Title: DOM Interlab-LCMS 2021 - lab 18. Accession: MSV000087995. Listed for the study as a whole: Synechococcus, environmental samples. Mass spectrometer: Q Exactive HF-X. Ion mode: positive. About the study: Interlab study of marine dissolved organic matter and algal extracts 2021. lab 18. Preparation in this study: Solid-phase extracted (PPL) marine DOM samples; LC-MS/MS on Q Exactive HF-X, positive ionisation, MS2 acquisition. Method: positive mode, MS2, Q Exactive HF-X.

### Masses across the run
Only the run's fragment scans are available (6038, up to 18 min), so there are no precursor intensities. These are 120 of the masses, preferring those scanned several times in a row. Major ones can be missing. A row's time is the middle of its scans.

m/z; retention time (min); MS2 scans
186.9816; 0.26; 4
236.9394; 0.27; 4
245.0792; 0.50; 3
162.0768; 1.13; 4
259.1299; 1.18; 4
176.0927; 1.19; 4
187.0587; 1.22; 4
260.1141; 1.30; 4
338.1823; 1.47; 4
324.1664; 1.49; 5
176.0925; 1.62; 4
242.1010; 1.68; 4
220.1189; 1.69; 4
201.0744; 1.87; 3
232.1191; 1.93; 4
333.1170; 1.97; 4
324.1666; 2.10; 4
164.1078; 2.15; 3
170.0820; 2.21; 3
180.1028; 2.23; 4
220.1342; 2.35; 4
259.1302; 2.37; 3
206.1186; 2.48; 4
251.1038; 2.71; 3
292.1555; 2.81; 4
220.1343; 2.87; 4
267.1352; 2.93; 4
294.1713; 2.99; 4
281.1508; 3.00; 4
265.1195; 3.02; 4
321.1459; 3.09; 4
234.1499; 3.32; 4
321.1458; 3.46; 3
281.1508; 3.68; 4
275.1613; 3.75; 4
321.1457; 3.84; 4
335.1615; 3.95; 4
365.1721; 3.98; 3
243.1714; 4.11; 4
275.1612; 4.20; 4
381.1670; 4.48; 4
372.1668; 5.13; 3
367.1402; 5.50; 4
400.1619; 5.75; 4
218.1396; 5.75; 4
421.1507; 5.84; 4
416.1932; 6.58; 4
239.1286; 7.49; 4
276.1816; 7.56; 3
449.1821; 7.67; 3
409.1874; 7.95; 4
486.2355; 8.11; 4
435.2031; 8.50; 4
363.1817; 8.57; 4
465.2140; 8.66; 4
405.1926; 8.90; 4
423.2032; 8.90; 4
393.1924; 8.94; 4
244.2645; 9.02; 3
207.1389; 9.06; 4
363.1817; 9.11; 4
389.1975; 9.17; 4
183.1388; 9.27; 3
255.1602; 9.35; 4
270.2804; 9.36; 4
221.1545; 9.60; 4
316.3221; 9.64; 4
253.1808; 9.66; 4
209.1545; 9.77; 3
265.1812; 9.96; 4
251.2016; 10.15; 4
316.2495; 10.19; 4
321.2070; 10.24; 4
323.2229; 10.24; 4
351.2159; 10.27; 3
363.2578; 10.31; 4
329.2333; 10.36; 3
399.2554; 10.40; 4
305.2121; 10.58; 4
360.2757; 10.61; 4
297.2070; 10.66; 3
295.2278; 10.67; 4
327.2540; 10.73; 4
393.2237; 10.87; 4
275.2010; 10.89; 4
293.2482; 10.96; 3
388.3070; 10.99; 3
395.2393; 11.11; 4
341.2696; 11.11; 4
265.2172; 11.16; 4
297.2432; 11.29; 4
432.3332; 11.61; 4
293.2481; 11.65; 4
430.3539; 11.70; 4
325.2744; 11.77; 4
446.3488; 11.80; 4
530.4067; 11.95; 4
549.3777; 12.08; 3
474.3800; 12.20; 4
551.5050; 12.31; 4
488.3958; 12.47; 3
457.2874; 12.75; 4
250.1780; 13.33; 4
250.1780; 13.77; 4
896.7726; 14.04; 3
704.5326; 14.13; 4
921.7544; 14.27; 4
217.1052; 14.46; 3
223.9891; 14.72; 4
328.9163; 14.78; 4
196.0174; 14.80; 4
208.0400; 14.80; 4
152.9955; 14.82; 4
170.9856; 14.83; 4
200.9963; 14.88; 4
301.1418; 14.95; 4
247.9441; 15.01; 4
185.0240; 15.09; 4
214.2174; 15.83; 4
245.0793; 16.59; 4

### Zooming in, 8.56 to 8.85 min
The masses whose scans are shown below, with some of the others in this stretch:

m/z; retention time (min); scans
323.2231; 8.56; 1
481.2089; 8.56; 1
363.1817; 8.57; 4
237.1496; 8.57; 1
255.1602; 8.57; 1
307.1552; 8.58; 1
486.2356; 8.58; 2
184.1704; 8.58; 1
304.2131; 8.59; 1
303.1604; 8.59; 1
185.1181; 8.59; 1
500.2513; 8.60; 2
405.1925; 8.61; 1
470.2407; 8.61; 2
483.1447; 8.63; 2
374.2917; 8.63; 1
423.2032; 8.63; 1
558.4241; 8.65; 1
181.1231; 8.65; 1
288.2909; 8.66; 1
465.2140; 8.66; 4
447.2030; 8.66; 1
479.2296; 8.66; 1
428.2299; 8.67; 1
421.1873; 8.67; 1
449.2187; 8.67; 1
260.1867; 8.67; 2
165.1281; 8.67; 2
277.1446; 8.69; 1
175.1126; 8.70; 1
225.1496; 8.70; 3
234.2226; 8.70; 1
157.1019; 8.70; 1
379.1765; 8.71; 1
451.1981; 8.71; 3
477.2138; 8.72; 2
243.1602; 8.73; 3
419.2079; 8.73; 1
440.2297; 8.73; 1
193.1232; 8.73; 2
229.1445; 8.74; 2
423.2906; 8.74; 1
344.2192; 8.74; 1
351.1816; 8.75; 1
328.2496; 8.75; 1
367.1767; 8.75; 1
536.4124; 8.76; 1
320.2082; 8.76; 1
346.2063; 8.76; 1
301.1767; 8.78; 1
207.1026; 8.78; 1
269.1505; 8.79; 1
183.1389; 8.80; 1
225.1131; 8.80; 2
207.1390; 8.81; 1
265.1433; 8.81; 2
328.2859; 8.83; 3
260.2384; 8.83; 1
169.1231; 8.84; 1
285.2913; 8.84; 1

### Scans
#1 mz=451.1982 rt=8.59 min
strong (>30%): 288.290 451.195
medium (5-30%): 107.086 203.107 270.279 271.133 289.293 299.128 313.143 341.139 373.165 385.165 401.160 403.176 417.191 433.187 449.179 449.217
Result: Best ion formula, uncertain: C23H31O9+.

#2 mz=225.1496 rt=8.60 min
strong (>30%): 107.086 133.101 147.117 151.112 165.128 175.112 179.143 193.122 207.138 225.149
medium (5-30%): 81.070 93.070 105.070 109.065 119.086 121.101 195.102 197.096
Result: Ion formula C13H21O3+; adduct and structure open. Confidence 1.00.
Peak formulas, by exact mass: 81.070 C6H9+; 93.070 C7H9+; 105.070 C8H9+; 107.086 C8H11+; 109.065 C7H9O+; 119.086 C9H11+; 121.101 C9H13+; 133.101 C10H13+ (C3H8O3 lost); 147.117 C11H15+ (C2H6O3 lost); 151.112 C10H15O+ (C3H6O2 lost); 165.128 C11H17O+ (C2H4O2 lost); 175.112 C12H15O+; 179.143 C12H19O+ (CH2O2 lost); 193.122 C12H17O2+ (CH4O lost); 195.102 C11H15O3+ (C2H6 lost); 207.138 C13H19O2+ (H2O lost); 225.149 C13H21O3+ precursor

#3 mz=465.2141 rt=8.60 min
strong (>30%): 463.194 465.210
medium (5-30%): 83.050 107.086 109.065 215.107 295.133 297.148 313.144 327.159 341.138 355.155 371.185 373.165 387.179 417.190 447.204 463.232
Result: Precursor loses H2O to 447.204. Small ions: 109.065 C7H9O+, 107.086 C8H11+, 83.050 C5H7O+. Formula: undetermined. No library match.

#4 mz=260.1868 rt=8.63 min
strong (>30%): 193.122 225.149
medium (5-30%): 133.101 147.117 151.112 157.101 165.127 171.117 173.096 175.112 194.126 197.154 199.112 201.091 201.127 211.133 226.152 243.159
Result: Ion C13H26NO4+, likely [M+NH4]+ of C13H22O4; structure open. Confidence 0.95.
Peak formulas, by exact mass: 133.101 C10H13+; 147.117 C11H15+; 151.112 C10H15O+; 157.101 C12H13+; 165.127 C11H17O+; 171.117 C13H15+; 175.112 C12H15O+; 193.122 C12H17O2+; 197.154 C12H21O2+ (CH5NO2 lost); 211.133 C12H19O3+; 225.149 C13H21O3+ (H2O + NH3 lost); 243.159 C13H23O4+ (NH3 lost)

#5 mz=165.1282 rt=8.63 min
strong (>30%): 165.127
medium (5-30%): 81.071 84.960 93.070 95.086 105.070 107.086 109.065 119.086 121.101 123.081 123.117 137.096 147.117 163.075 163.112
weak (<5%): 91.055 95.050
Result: Ion formula C11H17O+; adduct and structure open. Confidence 1.00.
Peak formulas, by exact mass: 81.071 C6H9+ (C5H8O lost); 91.055 C7H7+ (C4H10O lost); 93.070 C7H9+ (C4H8O lost); 95.050 C6H7O+ (C5H10 lost); 95.086 C7H11+ (C4H6O lost); 105.070 C8H9+ (C3H8O lost); 107.086 C8H11+ (C3H6O lost); 109.065 C7H9O+ (C4H8 lost); 119.086 C9H11+ (C2H6O lost); 121.101 C9H13+ (C2H4O lost); 123.081 C8H11O+ (C3H6 lost); 123.117 C9H15+ (C2H2O lost); 137.096 C9H13O+ (C2H4 lost); 147.117 C11H15+ (H2O lost); 165.127 C11H17O+ precursor

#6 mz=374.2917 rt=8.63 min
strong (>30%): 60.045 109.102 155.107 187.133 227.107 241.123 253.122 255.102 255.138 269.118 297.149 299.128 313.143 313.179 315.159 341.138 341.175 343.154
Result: Best ion formula, uncertain: C20H40NO5+. Some main peaks are unassigned, so the spectrum may be mixed.

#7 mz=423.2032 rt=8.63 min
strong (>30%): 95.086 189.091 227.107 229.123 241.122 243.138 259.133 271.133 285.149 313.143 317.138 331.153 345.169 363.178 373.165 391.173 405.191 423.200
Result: Best ion formula, uncertain: C22H31O8+. Confidence 0.70.
Peak formulas, by exact mass: 95.086 C7H11+; 189.091 C12H13O2+; 227.107 C15H15O2+; 229.123 C15H17O2+; 241.122 C16H17O2+; 243.138 C16H19O2+; 259.133 C16H19O3+; 271.133 C17H19O3+; 285.149 C18H21O3+; 313.143 C19H21O4+; 317.138 C18H21O5+; 331.153 C19H23O5+ (C3H8O3 lost); 345.169 C20H25O5+ (C2H6O3 lost); 373.165 C21H25O6+; 405.191 C22H29O7+ (H2O lost); 423.200 C22H31O8+ precursor

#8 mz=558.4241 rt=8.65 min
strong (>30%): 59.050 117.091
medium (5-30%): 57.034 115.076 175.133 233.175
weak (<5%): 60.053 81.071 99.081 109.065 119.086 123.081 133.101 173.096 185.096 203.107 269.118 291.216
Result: [M+NH4]+ of C27H56O10, probably PPG (9), CC(O)COC(C)COC(C)COC(C)COC(C)COC(C)COC(C)COC(C)COC(C)CO. Confidence 0.85. Likely class: Organooxygen compounds.
Peak formulas, by exact mass: 57.034 C3H5O+; 59.050 C3H7O+; 109.065 C7H9O+; 115.076 C6H11O2+; 117.091 C6H13O2+; 123.081 C8H11O+; 133.101 C10H13+; 175.133 C9H19O3+; 233.175 C12H25O4+; 291.216 C15H31O5+
Structure candidates for C27H56O10 [M+NH4]+, most likely first: PPG (9), CC(O)COC(C)COC(C)COC(C)COC(C)COC(C)COC(C)COC(C)COC(C)CO: 0.85; other: 0.15

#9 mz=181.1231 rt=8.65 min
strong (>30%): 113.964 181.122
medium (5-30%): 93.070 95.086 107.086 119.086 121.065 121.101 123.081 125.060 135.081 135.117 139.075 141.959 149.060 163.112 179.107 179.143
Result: Ion C11H17O2+, likely [M+H]+ of C11H16O2; structure open. Confidence 0.77.
Peak formulas, by exact mass: 93.070 C7H9+ (C4H8O2 lost); 95.086 C7H11+ (C4H6O2 lost); 107.086 C8H11+ (C3H6O2 lost); 119.086 C9H11+ (C2H6O2 lost); 121.065 C8H9O+ (C3H8O lost); 121.101 C9H13+ (C2H4O2 lost); 123.081 C8H11O+ (C3H6O lost); 125.060 C7H9O2+ (C4H8 lost); 135.081 C9H11O+ (C2H6O lost); 135.117 C10H15+ (CH2O2 lost); 139.075 C8H11O2+ (C3H6 lost); 163.112 C11H15O+ (H2O lost); 181.122 C11H17O2+ precursor

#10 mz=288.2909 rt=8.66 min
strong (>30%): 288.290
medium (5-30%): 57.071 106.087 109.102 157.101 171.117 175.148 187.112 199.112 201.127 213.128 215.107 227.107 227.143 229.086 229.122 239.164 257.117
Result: Best ion formula, uncertain: C17H38NO2+.

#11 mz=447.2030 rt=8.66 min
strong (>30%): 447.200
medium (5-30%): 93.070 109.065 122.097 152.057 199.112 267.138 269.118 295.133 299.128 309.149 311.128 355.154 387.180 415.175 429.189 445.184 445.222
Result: Ion formula C24H31O8+; adduct and structure open. Confidence 0.96.
Peak formulas, by exact mass: 93.070 C7H9+; 109.065 C7H9O+; 199.112 C14H15O+; 267.138 C18H19O2+; 269.118 C17H17O3+; 295.133 C19H19O3+; 299.128 C18H19O4+; 309.149 C20H21O3+; 311.128 C19H19O4+; 355.154 C21H23O5+ (C3H8O3 lost); 387.180 C22H27O6+ (C2H4O2 lost); 415.175 C23H27O7+ (CH4O lost); 429.189 C24H29O7+ (H2O lost); 447.200 C24H31O8+ precursor

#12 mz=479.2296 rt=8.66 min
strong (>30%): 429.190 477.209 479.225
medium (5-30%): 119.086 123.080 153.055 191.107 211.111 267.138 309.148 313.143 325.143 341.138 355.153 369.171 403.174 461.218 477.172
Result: Best ion formula, uncertain: C25H35O9+. Confidence 0.85.
Peak formulas, by exact mass: 119.086 C9H11+; 123.080 C8H11O+; 153.055 C8H9O3+; 191.107 C12H15O2+; 211.111 C15H15O+; 267.138 C18H19O2+; 313.143 C19H21O4+; 369.171 C22H25O5+; 403.174 C22H27O7+ (C3H8O2 lost); 429.190 C24H29O7+; 461.218 C25H33O8+ (H2O lost); 479.225 C25H35O9+ precursor
Structure candidates for C25H34O9 [M+H]+, most likely first: Simalikalactone D, CCC(C)C(=O)OC1C(=O)OC2CC3C(C)=CC(=O)C(O)C3(C)C3C(O)C(O)C4(C)OCC23C14: 0.23; 6alpha-Senecioyloxychaparrin, CC(C)=CC(=O)OC1C2C(C)=CC(O)C(O)C2(C)C2C3(O)OCC24C(CC(=O)OC14)C(C)C3O: 0.18; Castelanone, CC1=CC(=O)C(O)C2(C)C1CC1OC(=O)C(OC(=O)CC(C)C)C3C(C)C(O)C4(O)OCC13C42: 0.12; other: 0.47

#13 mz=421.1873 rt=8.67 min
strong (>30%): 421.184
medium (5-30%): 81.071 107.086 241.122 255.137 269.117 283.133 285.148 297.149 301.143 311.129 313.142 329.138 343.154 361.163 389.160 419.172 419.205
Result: Ion C22H29O8+, likely [M+H]+ of C22H28O8; structure open. Confidence 0.90.
Peak formulas, by exact mass: 81.071 C6H9+; 107.086 C8H11+; 241.122 C16H17O2+; 255.137 C17H19O2+; 269.117 C17H17O3+; 283.133 C18H19O3+; 285.148 C18H21O3+; 297.149 C19H21O3+; 301.143 C18H21O4+; 311.129 C19H19O4+; 313.142 C19H21O4+; 329.138 C19H21O5+ (C3H8O3 lost); 343.154 C20H23O5+ (C2H6O3 lost); 361.163 C20H25O6+ (C2H4O2 lost); 389.160 C21H25O7+ (CH4O lost); 421.184 C22H29O8+ precursor

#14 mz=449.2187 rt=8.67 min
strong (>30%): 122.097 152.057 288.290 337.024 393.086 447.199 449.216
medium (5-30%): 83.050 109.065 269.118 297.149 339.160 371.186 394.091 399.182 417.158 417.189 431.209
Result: Best ion formula, uncertain: C24H33O8+. Confidence 0.57.
Peak formulas, by exact mass: 83.050 C5H7O+; 109.065 C7H9O+; 269.118 C17H17O3+; 297.149 C19H21O3+; 339.160 C21H23O4+; 371.186 C22H27O5+ (C2H6O3 lost); 399.182 C23H27O6+; 431.209 C24H31O7+ (H2O lost); 449.216 C24H33O8+ precursor

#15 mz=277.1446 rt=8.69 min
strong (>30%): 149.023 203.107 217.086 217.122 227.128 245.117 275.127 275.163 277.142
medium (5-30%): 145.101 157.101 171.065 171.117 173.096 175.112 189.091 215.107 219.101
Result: Ion C16H21O4+, likely [M+H]+ of C16H20O4; structure open. Confidence 0.82.
Peak formulas, by exact mass: 145.101 C11H13+; 149.023 C8H5O3+; 157.101 C12H13+; 171.065 C8H11O4+; 171.117 C13H15+; 173.096 C12H13O+; 175.112 C12H15O+; 189.091 C12H13O2+ (C4H8O2 lost); 203.107 C13H15O2+ (C3H6O2 lost); 215.107 C14H15O2+ (C2H6O2 lost); 217.086 C13H13O3+ (C3H8O lost); 217.122 C14H17O2+ (C2H4O2 lost); 219.101 C13H15O3+ (C3H6O lost); 227.128 C12H19O4+ (C4H2 lost); 245.117 C15H17O3+ (CH4O lost); 277.142 C16H21O4+ precursor

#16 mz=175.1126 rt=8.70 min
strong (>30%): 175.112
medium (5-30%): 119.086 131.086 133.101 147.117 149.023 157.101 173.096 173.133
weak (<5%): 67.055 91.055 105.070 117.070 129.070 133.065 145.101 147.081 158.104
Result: Ion formula C12H15O+; adduct and structure open. Possibly formed in the source. Confidence 1.00.
Peak formulas, by exact mass: 67.055 C5H7+; 91.055 C7H7+ (C5H8O lost); 105.070 C8H9+ (C4H6O lost); 117.070 C9H9+ (C3H6O lost); 119.086 C9H11+ (C3H4O lost); 129.070 C10H9+ (C2H6O lost); 131.086 C10H11+ (C2H4O lost); 133.065 C9H9O+ (C3H6 lost); 133.101 C10H13+ (C2H2O lost); 145.101 C11H13+ (CH2O lost); 147.081 C10H11O+ (C2H4 lost); 147.117 C11H15+ (CO lost); 157.101 C12H13+ (H2O lost); 175.112 C12H15O+ precursor

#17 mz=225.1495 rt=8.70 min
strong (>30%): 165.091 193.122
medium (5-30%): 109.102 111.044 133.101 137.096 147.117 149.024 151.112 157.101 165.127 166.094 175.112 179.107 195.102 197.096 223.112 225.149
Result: Ion formula C13H21O3+; adduct and structure open. Confidence 1.00.
Peak formulas, by exact mass: 109.102 C8H13+; 111.044 C6H7O2+; 133.101 C10H13+ (C3H8O3 lost); 137.096 C9H13O+ (C4H8O2 lost); 147.117 C11H15+ (C2H6O3 lost); 151.112 C10H15O+ (C3H6O2 lost); 157.101 C12H13+; 165.091 C10H13O2+ (C3H8O lost); 165.127 C11H17O+ (C2H4O2 lost); 175.112 C12H15O+; 179.107 C11H15O2+ (C2H6O lost); 193.122 C12H17O2+ (CH4O lost); 195.102 C11H15O3+ (C2H6 lost); 225.149 C13H21O3+ precursor

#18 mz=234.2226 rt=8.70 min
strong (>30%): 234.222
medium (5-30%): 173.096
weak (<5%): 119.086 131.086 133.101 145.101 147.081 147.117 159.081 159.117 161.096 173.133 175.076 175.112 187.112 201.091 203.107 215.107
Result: Small ions: 147.117 C11H15+, 133.101 C10H13+, 119.086 C9H11+. Formula: undetermined. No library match.

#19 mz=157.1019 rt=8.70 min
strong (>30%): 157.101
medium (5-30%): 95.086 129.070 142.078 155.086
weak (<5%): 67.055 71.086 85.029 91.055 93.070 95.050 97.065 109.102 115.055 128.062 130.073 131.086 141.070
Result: Ion formula C12H13+; adduct and structure open. Possibly formed in the source. Confidence 0.99.
Peak formulas, by exact mass: 67.055 C5H7+ (C7H6 lost); 91.055 C7H7+ (C5H6 lost); 93.070 C7H9+ (C5H4 lost); 115.055 C9H7+ (C3H6 lost); 129.070 C10H9+ (C2H4 lost); 131.086 C10H11+ (C2H2 lost); 141.070 C11H9+ (CH4 lost); 142.078 C11H10+•; 157.101 C12H13+ precursor

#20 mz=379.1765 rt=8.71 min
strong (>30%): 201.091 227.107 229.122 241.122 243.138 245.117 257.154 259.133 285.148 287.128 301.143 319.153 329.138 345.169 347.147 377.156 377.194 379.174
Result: Ion C20H27O7+, likely [M+H]+ of C20H26O7; structure open. Confidence 0.83.
Peak formulas, by exact mass: 201.091 C13H13O2+; 227.107 C15H15O2+; 229.122 C15H17O2+; 241.122 C16H17O2+; 243.138 C16H19O2+; 245.117 C15H17O3+; 257.154 C17H21O2+; 259.133 C16H19O3+; 285.148 C18H21O3+ (C2H6O4 lost); 287.128 C17H19O4+ (C3H8O3 lost); 301.143 C18H21O4+ (C2H6O3 lost); 319.153 C18H23O5+ (C2H4O2 lost); 329.138 C19H21O5+; 379.174 C20H27O7+ precursor
Structure candidates for C20H26O7 [M+H]+, most likely first: COC(=O)CC1OC(=O)C=C2C3(C)CCCC(C)(C(C)=O)C3C(O)C3OC213: 0.11; COC1C2OC(=O)C(C2C(C)C)C2C3OC3C3(CC(C(C)=O)C(=O)O3)C12C (in silico): 0.05; C=C(C)C1CC(=O)CC2OC(C)(CC2=O)CC2OC(=O)C3(OC23)C(OC)C1 (in silico): 0.04; other: 0.80

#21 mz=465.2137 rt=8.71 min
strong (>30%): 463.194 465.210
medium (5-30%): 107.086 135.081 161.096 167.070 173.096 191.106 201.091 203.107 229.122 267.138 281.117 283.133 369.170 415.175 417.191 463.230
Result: Best ion formula, uncertain: C24H33O9+. This scan alone may not settle the call. Confidence 0.73.
Peak formulas, by exact mass: 107.086 C8H11+; 135.081 C9H11O+; 161.096 C11H13O+; 167.070 C9H11O3+; 173.096 C12H13O+; 191.106 C12H15O2+; 201.091 C13H13O2+; 203.107 C13H15O2+; 229.122 C15H17O2+; 267.138 C18H19O2+; 283.133 C18H19O3+; 369.170 C22H25O5+; 415.175 C23H27O7+; 417.191 C23H29O7+ (CH4O2 lost); 465.210 C24H33O9+ precursor

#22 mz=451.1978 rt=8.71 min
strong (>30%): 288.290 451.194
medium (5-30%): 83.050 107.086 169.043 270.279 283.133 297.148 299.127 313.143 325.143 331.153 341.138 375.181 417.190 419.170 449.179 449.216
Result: Best ion formula, uncertain: C23H31O9+. Confidence 0.81.
Peak formulas, by exact mass: 83.050 C5H7O+; 107.086 C8H11+; 283.133 C18H19O3+; 297.148 C19H21O3+; 299.127 C18H19O4+; 313.143 C19H21O4+; 325.143 C20H21O4+; 331.153 C19H23O5+; 341.138 C20H21O5+; 375.181 C21H27O6+ (C2H4O3 lost); 419.170 C22H27O8+ (CH4O lost); 451.194 C23H31O9+ precursor

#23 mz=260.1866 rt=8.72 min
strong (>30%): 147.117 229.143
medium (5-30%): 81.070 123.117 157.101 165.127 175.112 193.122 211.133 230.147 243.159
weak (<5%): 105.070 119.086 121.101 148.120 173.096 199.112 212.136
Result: Ion formula C13H26NO4+; adduct and structure open. Confidence 1.00.
Peak formulas, by exact mass: 81.070 C6H9+; 123.117 C9H15+; 147.117 C11H15+; 157.101 C12H13+; 165.127 C11H17O+; 175.112 C12H15O+; 193.122 C12H17O2+; 211.133 C12H19O3+; 229.143 C12H21O4+ (CH5N lost); 243.159 C13H23O4+ (NH3 lost)

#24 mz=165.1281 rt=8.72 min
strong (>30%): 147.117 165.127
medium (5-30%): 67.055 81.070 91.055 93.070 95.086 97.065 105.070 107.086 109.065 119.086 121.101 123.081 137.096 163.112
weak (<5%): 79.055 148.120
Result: Ion formula C11H17O+; adduct and structure open. Confidence 1.00. Likely class: Organooxygen compounds.
Peak formulas, by exact mass: 67.055 C5H7+ (C6H10O lost); 79.055 C6H7+ (C5H10O lost); 81.070 C6H9+ (C5H8O lost); 91.055 C7H7+ (C4H10O lost); 93.070 C7H9+ (C4H8O lost); 95.086 C7H11+ (C4H6O lost); 97.065 C6H9O+ (C5H8 lost); 105.070 C8H9+ (C3H8O lost); 107.086 C8H11+ (C3H6O lost); 109.065 C7H9O+ (C4H8 lost); 119.086 C9H11+ (C2H6O lost); 121.101 C9H13+ (C2H4O lost); 123.081 C8H11O+ (C3H6 lost); 137.096 C9H13O+ (C2H4 lost); 147.117 C11H15+ (H2O lost); 165.127 C11H17O+ precursor

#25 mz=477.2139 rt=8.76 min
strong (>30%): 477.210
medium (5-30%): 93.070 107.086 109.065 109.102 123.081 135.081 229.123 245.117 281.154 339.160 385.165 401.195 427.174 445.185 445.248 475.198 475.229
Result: Best ion formula, uncertain: C25H33O9+. Confidence 0.88.
Peak formulas, by exact mass: 93.070 C7H9+; 107.086 C8H11+; 109.065 C7H9O+; 109.102 C8H13+; 123.081 C8H11O+; 135.081 C9H11O+; 229.123 C15H17O2+; 245.117 C15H17O3+; 281.154 C19H21O2+; 339.160 C21H23O4+; 385.165 C22H25O6+ (C3H8O3 lost); 401.195 C23H29O6+ (C2H4O3 lost); 427.174 C24H27O7+; 445.185 C24H29O8+ (CH4O lost); 477.210 C25H33O9+ precursor

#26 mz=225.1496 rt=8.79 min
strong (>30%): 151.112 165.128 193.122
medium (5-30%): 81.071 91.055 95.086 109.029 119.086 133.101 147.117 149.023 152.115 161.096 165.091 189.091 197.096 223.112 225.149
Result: Ion formula C13H21O3+; adduct and structure open. Confidence 1.00.
Peak formulas, by exact mass: 81.071 C6H9+; 91.055 C7H7+; 95.086 C7H11+; 109.029 C6H5O2+; 119.086 C9H11+; 133.101 C10H13+ (C3H8O3 lost); 147.117 C11H15+ (C2H6O3 lost); 151.112 C10H15O+ (C3H6O2 lost); 161.096 C11H13O+; 165.091 C10H13O2+ (C3H8O lost); 165.128 C11H17O+ (C2H4O2 lost); 193.122 C12H17O2+ (CH4O lost); 225.149 C13H21O3+ precursor

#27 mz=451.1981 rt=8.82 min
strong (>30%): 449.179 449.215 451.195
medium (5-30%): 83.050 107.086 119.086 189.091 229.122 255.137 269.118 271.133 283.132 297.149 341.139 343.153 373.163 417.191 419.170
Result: Best ion formula, uncertain: C23H31O9+. This scan alone may not settle the call. Confidence 0.76.
Peak formulas, by exact mass: 83.050 C5H7O+; 107.086 C8H11+; 119.086 C9H11+; 189.091 C12H13O2+; 229.122 C15H17O2+; 255.137 C17H19O2+; 269.118 C17H17O3+; 271.133 C17H19O3+; 283.132 C18H19O3+; 297.149 C19H21O3+; 341.139 C20H21O5+; 373.163 C21H25O6+ (C2H6O3 lost); 419.170 C22H27O8+ (CH4O lost); 451.195 C23H31O9+ precursor

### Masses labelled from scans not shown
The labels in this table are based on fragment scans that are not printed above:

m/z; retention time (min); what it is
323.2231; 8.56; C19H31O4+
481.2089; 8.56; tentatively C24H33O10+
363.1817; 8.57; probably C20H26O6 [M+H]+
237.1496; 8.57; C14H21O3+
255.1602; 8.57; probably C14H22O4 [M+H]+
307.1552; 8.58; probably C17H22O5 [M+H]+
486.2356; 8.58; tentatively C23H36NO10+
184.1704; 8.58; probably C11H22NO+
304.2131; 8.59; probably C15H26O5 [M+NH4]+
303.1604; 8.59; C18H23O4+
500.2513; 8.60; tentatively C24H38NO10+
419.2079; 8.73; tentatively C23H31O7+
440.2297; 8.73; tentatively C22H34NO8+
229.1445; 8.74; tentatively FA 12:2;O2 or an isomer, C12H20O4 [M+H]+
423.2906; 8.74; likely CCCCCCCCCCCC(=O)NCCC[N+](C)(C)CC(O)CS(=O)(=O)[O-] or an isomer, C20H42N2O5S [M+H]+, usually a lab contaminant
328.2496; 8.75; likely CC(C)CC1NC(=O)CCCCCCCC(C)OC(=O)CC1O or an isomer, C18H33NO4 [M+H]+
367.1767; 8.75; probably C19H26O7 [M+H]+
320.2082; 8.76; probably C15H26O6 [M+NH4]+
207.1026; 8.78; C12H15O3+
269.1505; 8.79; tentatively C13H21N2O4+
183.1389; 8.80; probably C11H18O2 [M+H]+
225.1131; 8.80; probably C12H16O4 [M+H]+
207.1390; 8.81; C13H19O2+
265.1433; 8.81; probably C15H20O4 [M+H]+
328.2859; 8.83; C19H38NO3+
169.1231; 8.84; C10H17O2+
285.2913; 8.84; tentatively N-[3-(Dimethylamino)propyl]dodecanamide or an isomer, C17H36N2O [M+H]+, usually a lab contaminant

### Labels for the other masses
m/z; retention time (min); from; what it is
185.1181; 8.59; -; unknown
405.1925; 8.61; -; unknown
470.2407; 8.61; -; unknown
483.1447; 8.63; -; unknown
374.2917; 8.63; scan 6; tentatively C20H40NO5+ (the spectrum may be mixed)
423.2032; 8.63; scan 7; tentatively C22H31O8+
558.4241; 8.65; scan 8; likely PPG (9), C27H56O10 [M+NH4]+, usually a lab contaminant
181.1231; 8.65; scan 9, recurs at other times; probably C11H16O2 [M+H]+ (perhaps background, or a peak's tail)
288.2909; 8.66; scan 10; tentatively C17H38NO2+
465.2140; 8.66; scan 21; tentatively C24H33O9+
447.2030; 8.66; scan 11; C24H31O8+
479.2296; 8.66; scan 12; tentatively C25H35O9+
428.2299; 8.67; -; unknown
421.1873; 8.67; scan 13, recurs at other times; probably C22H28O8 [M+H]+ (perhaps background, or a peak's tail)
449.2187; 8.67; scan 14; tentatively C24H33O8+
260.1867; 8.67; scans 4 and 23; probably C13H22O4 [M+NH4]+
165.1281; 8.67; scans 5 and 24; C11H17O+
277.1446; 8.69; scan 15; probably C16H20O4 [M+H]+
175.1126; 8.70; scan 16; C12H15O+
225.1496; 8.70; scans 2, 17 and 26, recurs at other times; C13H21O3+ (perhaps background, or a peak's tail)
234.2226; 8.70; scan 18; unknown
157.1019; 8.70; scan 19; C12H13+
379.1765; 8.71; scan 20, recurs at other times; probably C20H26O7 [M+H]+ (perhaps background, or a peak's tail)
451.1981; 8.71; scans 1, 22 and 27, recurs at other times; tentatively C23H31O9+ (perhaps background, or a peak's tail)
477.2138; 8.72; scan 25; tentatively C25H33O9+
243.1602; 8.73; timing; probably [M+H]+ of the molecule that gives 260.1867 (C13H22O4)
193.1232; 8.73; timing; probably [M+H-2H2O]+ of the molecule that gives 229.1445 (tentatively FA 12:2;O2 or an isomer)
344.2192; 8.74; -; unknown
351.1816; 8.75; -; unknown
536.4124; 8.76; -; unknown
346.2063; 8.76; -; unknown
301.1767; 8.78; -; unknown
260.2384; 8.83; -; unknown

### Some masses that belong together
- At 8.67 min, 2 masses probably come from one molecule, C13H22O4: 260.1867 [M+NH4]+ and 243.1602 [M+H]+.
- At 8.74 min, 2 masses probably come from one molecule, tentatively FA 12:2;O2 or an isomer (C12H20O4): 229.1445 [M+H]+ and 193.1232 [M+H-2H2O]+.